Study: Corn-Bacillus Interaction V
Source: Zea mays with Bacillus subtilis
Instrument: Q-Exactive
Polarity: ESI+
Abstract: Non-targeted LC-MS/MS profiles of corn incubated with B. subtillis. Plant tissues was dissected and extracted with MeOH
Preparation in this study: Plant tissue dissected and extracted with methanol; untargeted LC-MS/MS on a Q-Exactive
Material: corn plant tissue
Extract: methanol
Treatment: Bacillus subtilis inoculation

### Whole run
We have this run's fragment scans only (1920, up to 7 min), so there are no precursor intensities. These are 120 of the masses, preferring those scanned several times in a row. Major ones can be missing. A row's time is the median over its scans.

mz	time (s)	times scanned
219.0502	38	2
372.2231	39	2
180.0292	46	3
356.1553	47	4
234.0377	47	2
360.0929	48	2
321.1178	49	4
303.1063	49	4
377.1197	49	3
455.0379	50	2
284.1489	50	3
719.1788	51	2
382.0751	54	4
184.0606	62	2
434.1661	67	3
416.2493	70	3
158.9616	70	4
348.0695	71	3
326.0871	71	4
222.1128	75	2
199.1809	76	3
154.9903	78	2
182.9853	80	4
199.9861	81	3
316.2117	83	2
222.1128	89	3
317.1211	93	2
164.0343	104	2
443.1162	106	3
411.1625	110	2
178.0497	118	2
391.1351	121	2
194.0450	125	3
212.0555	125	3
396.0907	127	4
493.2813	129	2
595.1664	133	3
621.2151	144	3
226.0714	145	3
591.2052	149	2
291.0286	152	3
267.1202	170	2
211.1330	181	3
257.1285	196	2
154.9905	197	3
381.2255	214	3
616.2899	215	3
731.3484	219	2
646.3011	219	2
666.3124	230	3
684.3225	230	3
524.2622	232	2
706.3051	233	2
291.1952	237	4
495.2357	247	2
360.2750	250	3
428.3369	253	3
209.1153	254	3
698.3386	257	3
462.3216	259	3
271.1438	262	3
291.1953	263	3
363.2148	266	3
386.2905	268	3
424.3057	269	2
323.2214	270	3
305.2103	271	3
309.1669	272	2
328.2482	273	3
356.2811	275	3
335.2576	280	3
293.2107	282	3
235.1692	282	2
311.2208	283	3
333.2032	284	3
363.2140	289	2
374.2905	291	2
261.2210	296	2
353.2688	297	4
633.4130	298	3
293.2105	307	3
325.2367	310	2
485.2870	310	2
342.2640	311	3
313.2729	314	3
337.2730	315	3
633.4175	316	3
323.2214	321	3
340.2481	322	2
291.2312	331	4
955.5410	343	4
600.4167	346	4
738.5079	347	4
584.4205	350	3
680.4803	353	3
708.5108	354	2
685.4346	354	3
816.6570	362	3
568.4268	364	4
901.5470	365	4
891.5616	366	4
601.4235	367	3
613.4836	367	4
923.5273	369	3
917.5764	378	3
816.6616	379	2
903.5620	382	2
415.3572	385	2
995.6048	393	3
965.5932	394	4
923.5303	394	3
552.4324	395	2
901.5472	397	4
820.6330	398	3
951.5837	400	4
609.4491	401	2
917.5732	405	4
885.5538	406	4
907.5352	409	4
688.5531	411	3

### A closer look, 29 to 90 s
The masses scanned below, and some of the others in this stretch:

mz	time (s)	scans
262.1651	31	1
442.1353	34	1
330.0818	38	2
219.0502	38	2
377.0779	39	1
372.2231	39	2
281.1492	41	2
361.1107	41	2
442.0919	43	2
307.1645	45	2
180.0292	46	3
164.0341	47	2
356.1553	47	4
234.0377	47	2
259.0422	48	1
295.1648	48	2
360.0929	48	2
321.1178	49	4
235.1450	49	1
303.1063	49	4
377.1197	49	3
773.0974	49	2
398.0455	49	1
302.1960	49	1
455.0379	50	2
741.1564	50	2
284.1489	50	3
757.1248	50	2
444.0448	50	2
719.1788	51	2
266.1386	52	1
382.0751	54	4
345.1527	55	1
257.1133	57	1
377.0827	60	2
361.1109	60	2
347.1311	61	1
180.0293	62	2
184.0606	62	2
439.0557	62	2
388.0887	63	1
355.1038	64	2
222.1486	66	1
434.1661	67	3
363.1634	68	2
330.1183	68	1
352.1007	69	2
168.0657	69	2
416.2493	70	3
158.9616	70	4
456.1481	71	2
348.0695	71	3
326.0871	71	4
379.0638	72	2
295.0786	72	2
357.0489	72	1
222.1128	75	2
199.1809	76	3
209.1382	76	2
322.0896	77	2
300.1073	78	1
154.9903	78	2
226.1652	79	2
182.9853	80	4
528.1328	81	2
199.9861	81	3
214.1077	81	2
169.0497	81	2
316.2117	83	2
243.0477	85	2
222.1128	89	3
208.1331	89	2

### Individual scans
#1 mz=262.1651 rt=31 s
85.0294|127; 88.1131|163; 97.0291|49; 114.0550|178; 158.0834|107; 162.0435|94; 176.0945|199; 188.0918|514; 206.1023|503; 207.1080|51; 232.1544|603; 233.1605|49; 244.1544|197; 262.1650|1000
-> Level 4: C12H23NO5 | [M+H]+.
Fragment ions: 262.1650 C12H24NO5+ (precursor); 244.1544 C12H22NO4+ loss of H2O; 232.1544 C11H22NO4+ loss of CH2O; 206.1023 C8H16NO5+ loss of C4H8; 188.0918 C8H14NO4+ loss of C4H10O; 114.0550 C5H8NO2+; 97.0291 C5H5O2+; 88.1131 C5H14N+; 85.0294 C4H5O2+

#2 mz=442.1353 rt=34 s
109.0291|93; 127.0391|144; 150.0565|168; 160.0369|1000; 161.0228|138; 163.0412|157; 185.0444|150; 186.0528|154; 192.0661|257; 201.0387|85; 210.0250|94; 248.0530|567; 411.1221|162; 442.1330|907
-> Low-mass fragments fit 109.0291 C6H5O2+. No confident formula. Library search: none.

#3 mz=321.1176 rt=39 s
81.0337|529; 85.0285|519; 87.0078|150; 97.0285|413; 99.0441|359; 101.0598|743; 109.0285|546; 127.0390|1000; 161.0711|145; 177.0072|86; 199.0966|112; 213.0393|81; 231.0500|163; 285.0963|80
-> The ion is C13H21O9+. (p = 0.99).
Fragment ions: 285.0963 C13H17O7+ loss of 2 H2O; 231.0500 C9H11O7+ loss of C4H10O2; 199.0966 C10H15O4+; 127.0390 C6H7O3+; 109.0285 C6H5O2+; 101.0598 C5H9O2+; 99.0441 C5H7O2+; 97.0285 C5H5O2+; 87.0078 C3H3O3+; 85.0285 C4H5O2+; 81.0337 C5H5O+

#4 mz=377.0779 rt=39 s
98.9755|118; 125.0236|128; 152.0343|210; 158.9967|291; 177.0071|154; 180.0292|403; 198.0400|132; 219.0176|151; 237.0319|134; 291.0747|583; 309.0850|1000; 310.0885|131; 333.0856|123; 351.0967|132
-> Low-mass fragments fit 125.0236 C6H5O3+. No confident formula. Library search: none.

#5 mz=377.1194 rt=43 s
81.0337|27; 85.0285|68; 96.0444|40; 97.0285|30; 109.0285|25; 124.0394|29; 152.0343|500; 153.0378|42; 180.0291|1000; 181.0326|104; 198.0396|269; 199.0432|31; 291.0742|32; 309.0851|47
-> Ion C14H21N2O10+, likely [M+NH4]+ of C14H17NO10; structure open. (p = 0.91).
Fragment ions: 198.0396 C8H8NO5+; 180.0291 C8H6NO4+; 152.0343 C7H6NO3+; 85.0285 C4H5O2+
Candidates for C14H17NO10 [M+NH4]+, with the chance of each: TRIBOA-glucoside, O=C1C(OC2OC(CO)C(O)C(O)C2O)Oc2cc(O)ccc2N1O 0.38; Triglochinin, N#CC(OC1OC(CO)C(O)C(O)C1O)=C(C=CC(=O)O)CC(=O)O 0.03; something else 0.59

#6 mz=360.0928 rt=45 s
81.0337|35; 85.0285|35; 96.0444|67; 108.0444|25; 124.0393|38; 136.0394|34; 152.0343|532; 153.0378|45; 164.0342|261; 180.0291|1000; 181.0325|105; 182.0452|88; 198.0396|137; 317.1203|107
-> Comes out with scan 5, and the two masses fit one molecule, C14H17NO10, as [M+NH4]+ there and [M+H]+ here. [M+H]+ of C14H17NO10; a weak lead is TRIBOA-glucoside, O=C1C(OC2OC(CO)C(O)C(O)C2O)Oc2cc(O)ccc2N1O or something close to it. (p = 0.54).
Fragment ions: 198.0396 C8H8NO5+; 182.0452 C8H8NO4+; 180.0291 C8H6NO4+; 164.0342 C8H6NO3+; 152.0343 C7H6NO3+; 96.0444 C5H6NO+

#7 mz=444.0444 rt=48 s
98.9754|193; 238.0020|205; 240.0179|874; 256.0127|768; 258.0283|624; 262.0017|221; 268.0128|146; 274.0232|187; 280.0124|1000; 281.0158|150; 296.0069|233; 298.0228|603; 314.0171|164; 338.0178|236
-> Likely metal adduct ion. (p = 0.55)

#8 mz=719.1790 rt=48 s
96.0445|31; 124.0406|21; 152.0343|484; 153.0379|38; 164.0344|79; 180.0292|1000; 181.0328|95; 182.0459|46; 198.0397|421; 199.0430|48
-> Comes out with scan 6, and the two masses fit one molecule, C14H17NO10, as [M+H]+ there and [2M+H]+ here. That would make the ion C28H35N2O20+.
Fragment ions: 198.0397 C8H8NO5+; 182.0459 C8H8NO4+; 180.0292 C8H6NO4+; 164.0344 C8H6NO3+; 152.0343 C7H6NO3+

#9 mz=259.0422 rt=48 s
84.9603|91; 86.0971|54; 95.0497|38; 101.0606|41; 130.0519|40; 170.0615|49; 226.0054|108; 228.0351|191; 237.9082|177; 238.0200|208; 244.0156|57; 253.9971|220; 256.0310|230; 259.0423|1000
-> Likely iron adduct ion: FeC13H15O2+. (p = 0.66)

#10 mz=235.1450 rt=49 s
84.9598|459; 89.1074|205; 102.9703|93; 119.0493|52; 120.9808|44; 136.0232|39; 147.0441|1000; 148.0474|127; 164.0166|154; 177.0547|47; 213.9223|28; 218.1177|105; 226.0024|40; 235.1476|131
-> Likely Coumaroyl putrescin, NCCCCNC(=O)C=Cc1ccc(O)cc1 (C13H18N2O2, [M+H]+). (p = 0.74). Likely class: Cinnamic acids and derivatives.
Fragment ions: 218.1177 C13H16NO2+ loss of NH3; 147.0441 C9H7O2+ coumaroyl acylium; 119.0493 C8H7O+ (piece *C=Cc1ccc(O)cc1); 89.1074 C4H13N2+ (piece *NCCCCN)
Candidates for C13H18N2O2 [M+H]+, with the chance of each: Coumaroyl putrescin, NCCCCNC(=O)C=Cc1ccc(O)cc1 0.74; something else 0.26

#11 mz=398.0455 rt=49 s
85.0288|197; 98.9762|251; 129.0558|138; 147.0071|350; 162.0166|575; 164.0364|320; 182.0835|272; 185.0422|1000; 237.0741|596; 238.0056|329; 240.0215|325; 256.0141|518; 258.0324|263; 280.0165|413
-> Low-mass fragments fit 85.0288 C4H5O2+. No confident formula. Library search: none.

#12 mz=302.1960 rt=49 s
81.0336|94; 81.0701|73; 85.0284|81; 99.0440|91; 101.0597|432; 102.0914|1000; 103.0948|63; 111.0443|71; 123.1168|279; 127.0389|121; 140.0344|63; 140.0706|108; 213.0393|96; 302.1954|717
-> [M+H]+ of C15H27NO5; best candidate, uncertain: CC1(C)CC(OC(=O)CCC(=O)O)CC(C)(C)N1CCO. (p = 0.57).
Fragment ions: 302.1954 C15H28NO5+ (precursor); 140.0706 C7H10NO2+; 140.0344 C6H6NO3+; 127.0389 C6H7O3+; 123.1168 C9H15+; 111.0443 C6H7O2+; 102.0914 C5H12NO+; 101.0597 C5H9O2+; 99.0440 C5H7O2+; 85.0284 C4H5O2+; 81.0701 C6H9+; 81.0336 C5H5O+
Candidates for C15H27NO5 [M+H]+, with the chance of each: CC1(C)CC(OC(=O)CCC(=O)O)CC(C)(C)N1CCO 0.57; CC1(C)CC(O)CC(C)(C)N1CCOC(=O)CCC(=O)O 0.05; CCON1C(C)(C)CC(OC(=O)CCC(=O)O)CC1(C)C 0.04; CC(O)N1C(C)(C)CC(OC(=O)CCC(=O)O)CC1(C)C 0.03; something else 0.31

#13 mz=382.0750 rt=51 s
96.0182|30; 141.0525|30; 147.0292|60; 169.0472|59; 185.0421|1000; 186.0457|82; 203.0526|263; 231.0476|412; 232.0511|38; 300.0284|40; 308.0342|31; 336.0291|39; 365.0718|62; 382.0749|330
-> Appears at about the same time as scan 5, and together they fit one molecule, C14H17NO10, as [M+NH4]+ there and [M+Na]+ here. The ion is then C14H17NNaO10+.
Fragment ions: 382.0749 C14H17NNaO10+ (precursor); 231.0476 C7H12NaO7+; 203.0526 C6H12NaO6+; 185.0421 C6H10NaO5+; 169.0472 C6H10NaO4+; 147.0292 C5H7O5+

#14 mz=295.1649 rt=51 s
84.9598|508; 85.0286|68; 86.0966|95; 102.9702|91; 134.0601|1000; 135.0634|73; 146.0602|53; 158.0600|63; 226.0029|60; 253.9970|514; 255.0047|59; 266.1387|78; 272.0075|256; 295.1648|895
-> Best ion formula, uncertain: C15H23N2O4+. This scan alone may not settle the call.

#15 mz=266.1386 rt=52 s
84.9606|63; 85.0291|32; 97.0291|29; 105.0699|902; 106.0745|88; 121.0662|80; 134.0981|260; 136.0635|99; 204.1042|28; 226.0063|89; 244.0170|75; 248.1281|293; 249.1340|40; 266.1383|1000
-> The ion is C14H20NO4+. (p = 0.99).
Fragment ions: 266.1383 C14H20NO4+ (precursor); 248.1281 C14H18NO3+ loss of H2O; 105.0699 C8H9+

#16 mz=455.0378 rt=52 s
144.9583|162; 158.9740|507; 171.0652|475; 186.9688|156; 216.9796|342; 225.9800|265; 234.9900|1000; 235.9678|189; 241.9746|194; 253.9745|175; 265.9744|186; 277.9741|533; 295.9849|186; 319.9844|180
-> Likely inorganic or metal-containing ion. (p = 0.80)

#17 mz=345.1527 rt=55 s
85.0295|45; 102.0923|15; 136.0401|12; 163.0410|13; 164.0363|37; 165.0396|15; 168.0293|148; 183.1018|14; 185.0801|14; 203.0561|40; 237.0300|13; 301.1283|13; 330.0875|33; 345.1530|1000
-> Low-mass fragments fit 102.0923 C5H12NO+, 85.0295 C4H5O2+. No confident formula. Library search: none.

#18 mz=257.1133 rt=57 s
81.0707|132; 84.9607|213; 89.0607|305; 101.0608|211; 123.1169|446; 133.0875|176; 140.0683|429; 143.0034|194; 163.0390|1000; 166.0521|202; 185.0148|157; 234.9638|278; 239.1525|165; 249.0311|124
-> Best ion formula, uncertain: C11H17N2O5+. This scan alone may not settle the call. (p = 0.75).
Fragment ions: 166.0521 C11H6N2+•; 163.0390 C9H7O3+; 123.1169 C9H15+; 89.0607 C4H9O2+; 81.0707 C6H9+

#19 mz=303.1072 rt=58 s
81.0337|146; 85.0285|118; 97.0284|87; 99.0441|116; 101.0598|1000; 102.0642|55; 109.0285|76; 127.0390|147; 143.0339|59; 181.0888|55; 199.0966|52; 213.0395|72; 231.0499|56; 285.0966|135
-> The ion is C13H19O8+. This ion alone may not settle the call. (p = 0.97).
Fragment ions: 285.0966 C13H17O7+ loss of H2O; 231.0499 C9H11O7+ loss of C4H8O; 213.0395 C9H9O6+ loss of C4H10O2; 199.0966 C10H15O4+; 143.0339 C6H7O4+; 127.0390 C6H7O3+; 109.0285 C6H5O2+; 101.0598 C5H9O2+; 99.0441 C5H7O2+; 97.0284 C5H5O2+; 85.0285 C4H5O2+; 81.0337 C5H5O+

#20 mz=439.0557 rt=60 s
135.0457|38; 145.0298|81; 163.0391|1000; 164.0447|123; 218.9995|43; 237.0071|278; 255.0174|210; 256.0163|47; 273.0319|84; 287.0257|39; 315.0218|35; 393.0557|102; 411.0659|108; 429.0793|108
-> Likely calcium adduct ion: CaC17H19O11+. (p = 0.75)

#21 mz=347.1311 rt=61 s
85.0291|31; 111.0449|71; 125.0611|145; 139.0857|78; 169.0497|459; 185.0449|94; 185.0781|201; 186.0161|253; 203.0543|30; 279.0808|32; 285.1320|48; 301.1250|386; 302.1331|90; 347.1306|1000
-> Ion C13H24NaO9+, likely [M+Na]+ of C13H24O9; structure open. (p = 0.82).
Fragment ions: 347.1306 C13H24NaO9+ (precursor); 301.1250 C12H22NaO7+ loss of CH2O2; 285.1320 C12H22NaO6+ loss of CH2O3; 203.0543 C8H11O6+; 186.0161 C7H6O6+•; 185.0781 C7H14NaO4+; 185.0449 C8H9O5+; 169.0497 C8H9O4+; 111.0449 C6H7O2+; 85.0291 C4H5O2+

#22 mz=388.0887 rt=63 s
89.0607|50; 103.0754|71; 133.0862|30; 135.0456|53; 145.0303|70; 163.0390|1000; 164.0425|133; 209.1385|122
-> Ion C15H18NO11+, likely [M+NH4]+ of C15H14O11; structure open. (p = 0.84).
Fragment ions: 163.0390 C9H7O3+; 103.0754 C5H11O2+; 89.0607 C4H9O2+
Candidates for C15H14O11 [M+NH4]+, with the chance of each: 2-O-Caffeoylhydroxycitric acid, O=C(O)CC(O)(C(=O)O)C(OC(=O)C=Cc1ccc(O)c(O)c1)C(=O)O 0.25; something else 0.75

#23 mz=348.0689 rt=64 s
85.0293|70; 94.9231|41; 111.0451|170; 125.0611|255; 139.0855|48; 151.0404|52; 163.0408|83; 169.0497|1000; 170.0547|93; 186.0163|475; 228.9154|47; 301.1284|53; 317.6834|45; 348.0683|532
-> Ion C14H15NNaO8+, likely [M+Na]+ of C14H15NO8; structure open. This ion alone may not settle the call. (p = 0.87).
Fragment ions: 348.0683 C14H15NNaO8+ (precursor); 186.0163 C8H5NNaO3+; 169.0497 C8H9O4+; 85.0293 C4H5O2+

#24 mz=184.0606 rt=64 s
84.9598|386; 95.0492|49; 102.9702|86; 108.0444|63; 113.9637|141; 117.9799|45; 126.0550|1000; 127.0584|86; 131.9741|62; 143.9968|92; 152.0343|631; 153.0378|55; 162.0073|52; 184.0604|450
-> Ion C8H10NO4+, likely [M+H]+ of C8H9NO4; structure open. (p = 0.87).
Fragment ions: 184.0604 C8H10NO4+ (precursor); 152.0343 C7H6NO3+ loss of CH4O; 126.0550 C6H8NO2+ loss of C2H2O2; 108.0444 C6H6NO+ loss of C2H4O3; 95.0492 C6H7O+ loss of C2H3NO3

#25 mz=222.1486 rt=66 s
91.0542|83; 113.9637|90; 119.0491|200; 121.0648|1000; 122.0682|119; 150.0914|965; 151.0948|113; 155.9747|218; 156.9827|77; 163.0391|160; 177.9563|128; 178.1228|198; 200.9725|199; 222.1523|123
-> The ion is C13H20NO2+. (p = 1.00).
Fragment ions: 178.1228 C11H16NO+ loss of C2H4O; 150.0914 C9H12NO+ loss of C4H8O; 121.0648 C8H9O+; 119.0491 C8H7O+; 91.0542 C7H7+

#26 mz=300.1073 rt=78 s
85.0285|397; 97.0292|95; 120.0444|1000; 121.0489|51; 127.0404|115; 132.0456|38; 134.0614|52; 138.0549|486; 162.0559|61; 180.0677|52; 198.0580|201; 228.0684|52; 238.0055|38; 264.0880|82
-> Ion C13H18NO7+, likely [M+H]+ of C13H17NO7; structure open. (p = 0.98).
Fragment ions: 264.0880 C13H14NO5+ loss of 2 H2O; 162.0559 C9H8NO2+; 138.0549 C7H8NO2+; 120.0444 C7H6NO+; 97.0292 C5H5O2+; 85.0285 C4H5O2+
Candidates for C13H17NO7 [M+H]+, with the chance of each: O=C(O)c1ccccc1NC1OC(CO)C(O)C(O)C1O 0.36; anthraniloyl-O-glucose, Nc1ccccc1C(=O)OC1OC(CO)C(O)C(O)C1O 0.05; something else 0.59

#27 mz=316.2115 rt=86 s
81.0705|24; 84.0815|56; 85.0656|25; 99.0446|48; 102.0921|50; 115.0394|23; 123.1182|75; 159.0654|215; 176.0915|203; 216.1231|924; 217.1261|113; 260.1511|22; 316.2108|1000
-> [M+H]+ of C16H29NO5; best candidate, uncertain: COC(=O)CCC(=O)OCCN1C(C)(C)CC(O)CC1(C)C. (p = 0.65).
Fragment ions: 316.2108 C16H30NO5+ (precursor); 216.1231 C10H18NO4+; 176.0915 C7H14NO4+; 159.0654 C7H11O4+; 102.0921 C5H12NO+; 99.0446 C5H7O2+; 84.0815 C5H10N+
Candidates for C16H29NO5 [M+H]+, with the chance of each: COC(=O)CCC(=O)OCCN1C(C)(C)CC(O)CC1(C)C 0.65; C=C(CC(=O)OC)OOCCN1C(C)(C)CC(O)CC1(C)C 0.06; COC(=O)CCC(=O)OCCN1C(C)(C)CCC(O)C1(C)C 0.03; something else 0.26

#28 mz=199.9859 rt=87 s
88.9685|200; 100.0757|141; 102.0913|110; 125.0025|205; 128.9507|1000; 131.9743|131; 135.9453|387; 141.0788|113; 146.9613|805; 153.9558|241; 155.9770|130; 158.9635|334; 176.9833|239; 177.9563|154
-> Likely inorganic or metal-containing ion. (p = 0.80)

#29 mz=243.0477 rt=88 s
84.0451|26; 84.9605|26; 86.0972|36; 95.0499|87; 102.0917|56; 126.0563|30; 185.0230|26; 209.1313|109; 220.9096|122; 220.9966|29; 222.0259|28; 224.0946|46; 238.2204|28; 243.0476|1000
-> Low-mass fragments fit 84.0451 C4H6NO+. Commonly read as 84.0451 (glutamate or glutamine fragment), though other structures fit. No confident formula. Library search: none.

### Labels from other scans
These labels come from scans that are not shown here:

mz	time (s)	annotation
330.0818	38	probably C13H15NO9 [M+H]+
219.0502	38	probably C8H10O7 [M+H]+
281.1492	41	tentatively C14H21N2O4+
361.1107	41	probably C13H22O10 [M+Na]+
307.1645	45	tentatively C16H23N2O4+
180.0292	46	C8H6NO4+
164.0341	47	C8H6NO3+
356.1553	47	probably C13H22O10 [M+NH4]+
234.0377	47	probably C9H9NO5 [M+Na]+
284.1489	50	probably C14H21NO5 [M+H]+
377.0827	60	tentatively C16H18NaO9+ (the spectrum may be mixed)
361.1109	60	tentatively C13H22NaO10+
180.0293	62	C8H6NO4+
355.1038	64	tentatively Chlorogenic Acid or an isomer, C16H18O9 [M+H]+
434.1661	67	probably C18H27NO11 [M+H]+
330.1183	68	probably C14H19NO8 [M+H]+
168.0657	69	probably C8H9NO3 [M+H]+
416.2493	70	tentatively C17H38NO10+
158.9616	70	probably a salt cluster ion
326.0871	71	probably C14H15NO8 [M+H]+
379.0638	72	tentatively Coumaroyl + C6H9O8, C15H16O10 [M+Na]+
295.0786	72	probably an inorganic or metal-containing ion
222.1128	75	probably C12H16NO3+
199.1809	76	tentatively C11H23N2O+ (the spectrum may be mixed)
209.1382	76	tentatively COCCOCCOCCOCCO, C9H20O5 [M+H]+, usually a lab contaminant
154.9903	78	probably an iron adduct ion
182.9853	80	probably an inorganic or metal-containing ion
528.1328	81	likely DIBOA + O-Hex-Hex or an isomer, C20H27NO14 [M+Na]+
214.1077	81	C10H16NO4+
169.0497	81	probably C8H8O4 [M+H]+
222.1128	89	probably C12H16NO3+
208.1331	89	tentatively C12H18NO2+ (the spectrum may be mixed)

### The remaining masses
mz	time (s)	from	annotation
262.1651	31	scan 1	probably C12H23NO5 [M+H]+
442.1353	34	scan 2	not assigned
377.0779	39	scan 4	not assigned
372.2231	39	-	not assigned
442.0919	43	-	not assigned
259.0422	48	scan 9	probably an iron adduct ion
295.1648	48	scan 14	tentatively C15H23N2O4+
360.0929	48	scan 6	tentatively TRIBOA-glucoside or an isomer, C14H17NO10 [M+H]+
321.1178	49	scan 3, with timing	probably [M+H-H2O]+ of the molecule that gives 356.1553 (C13H22O10)
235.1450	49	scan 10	likely Coumaroyl putrescin, C13H18N2O2 [M+H]+
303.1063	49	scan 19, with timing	probably [M+H-2H2O]+ of the molecule that gives 356.1553 (C13H22O10)
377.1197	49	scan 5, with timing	probably [M+NH4]+ of the molecule that gives 360.0929 (tentatively TRIBOA-glucoside or an isomer)
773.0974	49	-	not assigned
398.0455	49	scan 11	not assigned
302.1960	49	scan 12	tentatively CC1(C)CC(OC(=O)CCC(=O)O)CC(C)(C)N1CCO, C15H27NO5 [M+H]+, usually a lab contaminant
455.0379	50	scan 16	probably an inorganic or metal-containing ion
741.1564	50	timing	probably [2M+Na]+ of the molecule that gives 360.0929 (tentatively TRIBOA-glucoside or an isomer)
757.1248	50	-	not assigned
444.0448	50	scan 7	probably a metal adduct ion
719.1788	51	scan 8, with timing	probably [2M+H]+ of the molecule that gives 360.0929 (tentatively TRIBOA-glucoside or an isomer)
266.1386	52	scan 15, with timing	probably [M+H-H2O]+ of the molecule that gives 284.1489 (C14H21NO5)
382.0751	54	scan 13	probably C14H17NO10 [M+Na]+
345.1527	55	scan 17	not assigned
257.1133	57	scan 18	tentatively C11H17N2O5+
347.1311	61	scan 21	probably C13H24O9 [M+Na]+
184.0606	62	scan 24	probably C8H9NO4 [M+H]+
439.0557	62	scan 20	probably a calcium adduct ion
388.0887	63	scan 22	probably C15H14O11 [M+NH4]+
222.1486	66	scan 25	C13H20NO2+
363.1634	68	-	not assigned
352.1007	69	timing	probably [M+Na]+ of the molecule that gives 330.1183 (C14H19NO8)
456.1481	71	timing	probably [M+Na]+ of the molecule that gives 434.1661 (C18H27NO11)
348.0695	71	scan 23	probably C14H15NO8 [M+Na]+
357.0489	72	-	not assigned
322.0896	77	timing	probably [M+Na]+ of the molecule that gives 300.1073 (C13H17NO7)
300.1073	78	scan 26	probably C13H17NO7 [M+H]+
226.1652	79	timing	probably [M+NH4]+ of the molecule that gives 209.1382 (tentatively COCCOCCOCCOCCO), usually a lab contaminant
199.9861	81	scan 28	probably an inorganic or metal-containing ion
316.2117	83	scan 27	tentatively COC(=O)CCC(=O)OCCN1C(C)(C)CC(O)CC1(C)C, C16H29NO5 [M+H]+, usually a lab contaminant
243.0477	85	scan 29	not assigned

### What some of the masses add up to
- At 47 s, 3 masses probably come from one molecule, C13H22O10: 356.1553 [M+NH4]+, 321.1178 [M+H-H2O]+ and 303.1063 [M+H-2H2O]+.
- At 48 s, 4 masses probably come from one molecule, tentatively TRIBOA-glucoside or an isomer (C14H17NO10): 360.0929 [M+H]+, 377.1197 [M+NH4]+, 719.1788 [2M+H]+ and 741.1564 [2M+Na]+.
- At 50 s, 2 masses probably come from one molecule, C14H21NO5: 284.1489 [M+H]+ and 266.1386 [M+H-H2O]+.
- At 67 s, 2 masses probably come from one molecule, C18H27NO11: 434.1661 [M+H]+ and 456.1481 [M+Na]+.
- At 68 s, 2 masses probably come from one molecule, C14H19NO8: 330.1183 [M+H]+ and 352.1007 [M+Na]+.
- At 76 s, 2 masses probably come from one molecule, tentatively COCCOCCOCCOCCO (C9H20O5), usually a lab contaminant: 209.1382 [M+H]+ and 226.1652 [M+NH4]+.
- At 78 s, 2 masses probably come from one molecule, C13H17NO7: 300.1073 [M+H]+ and 322.0896 [M+Na]+.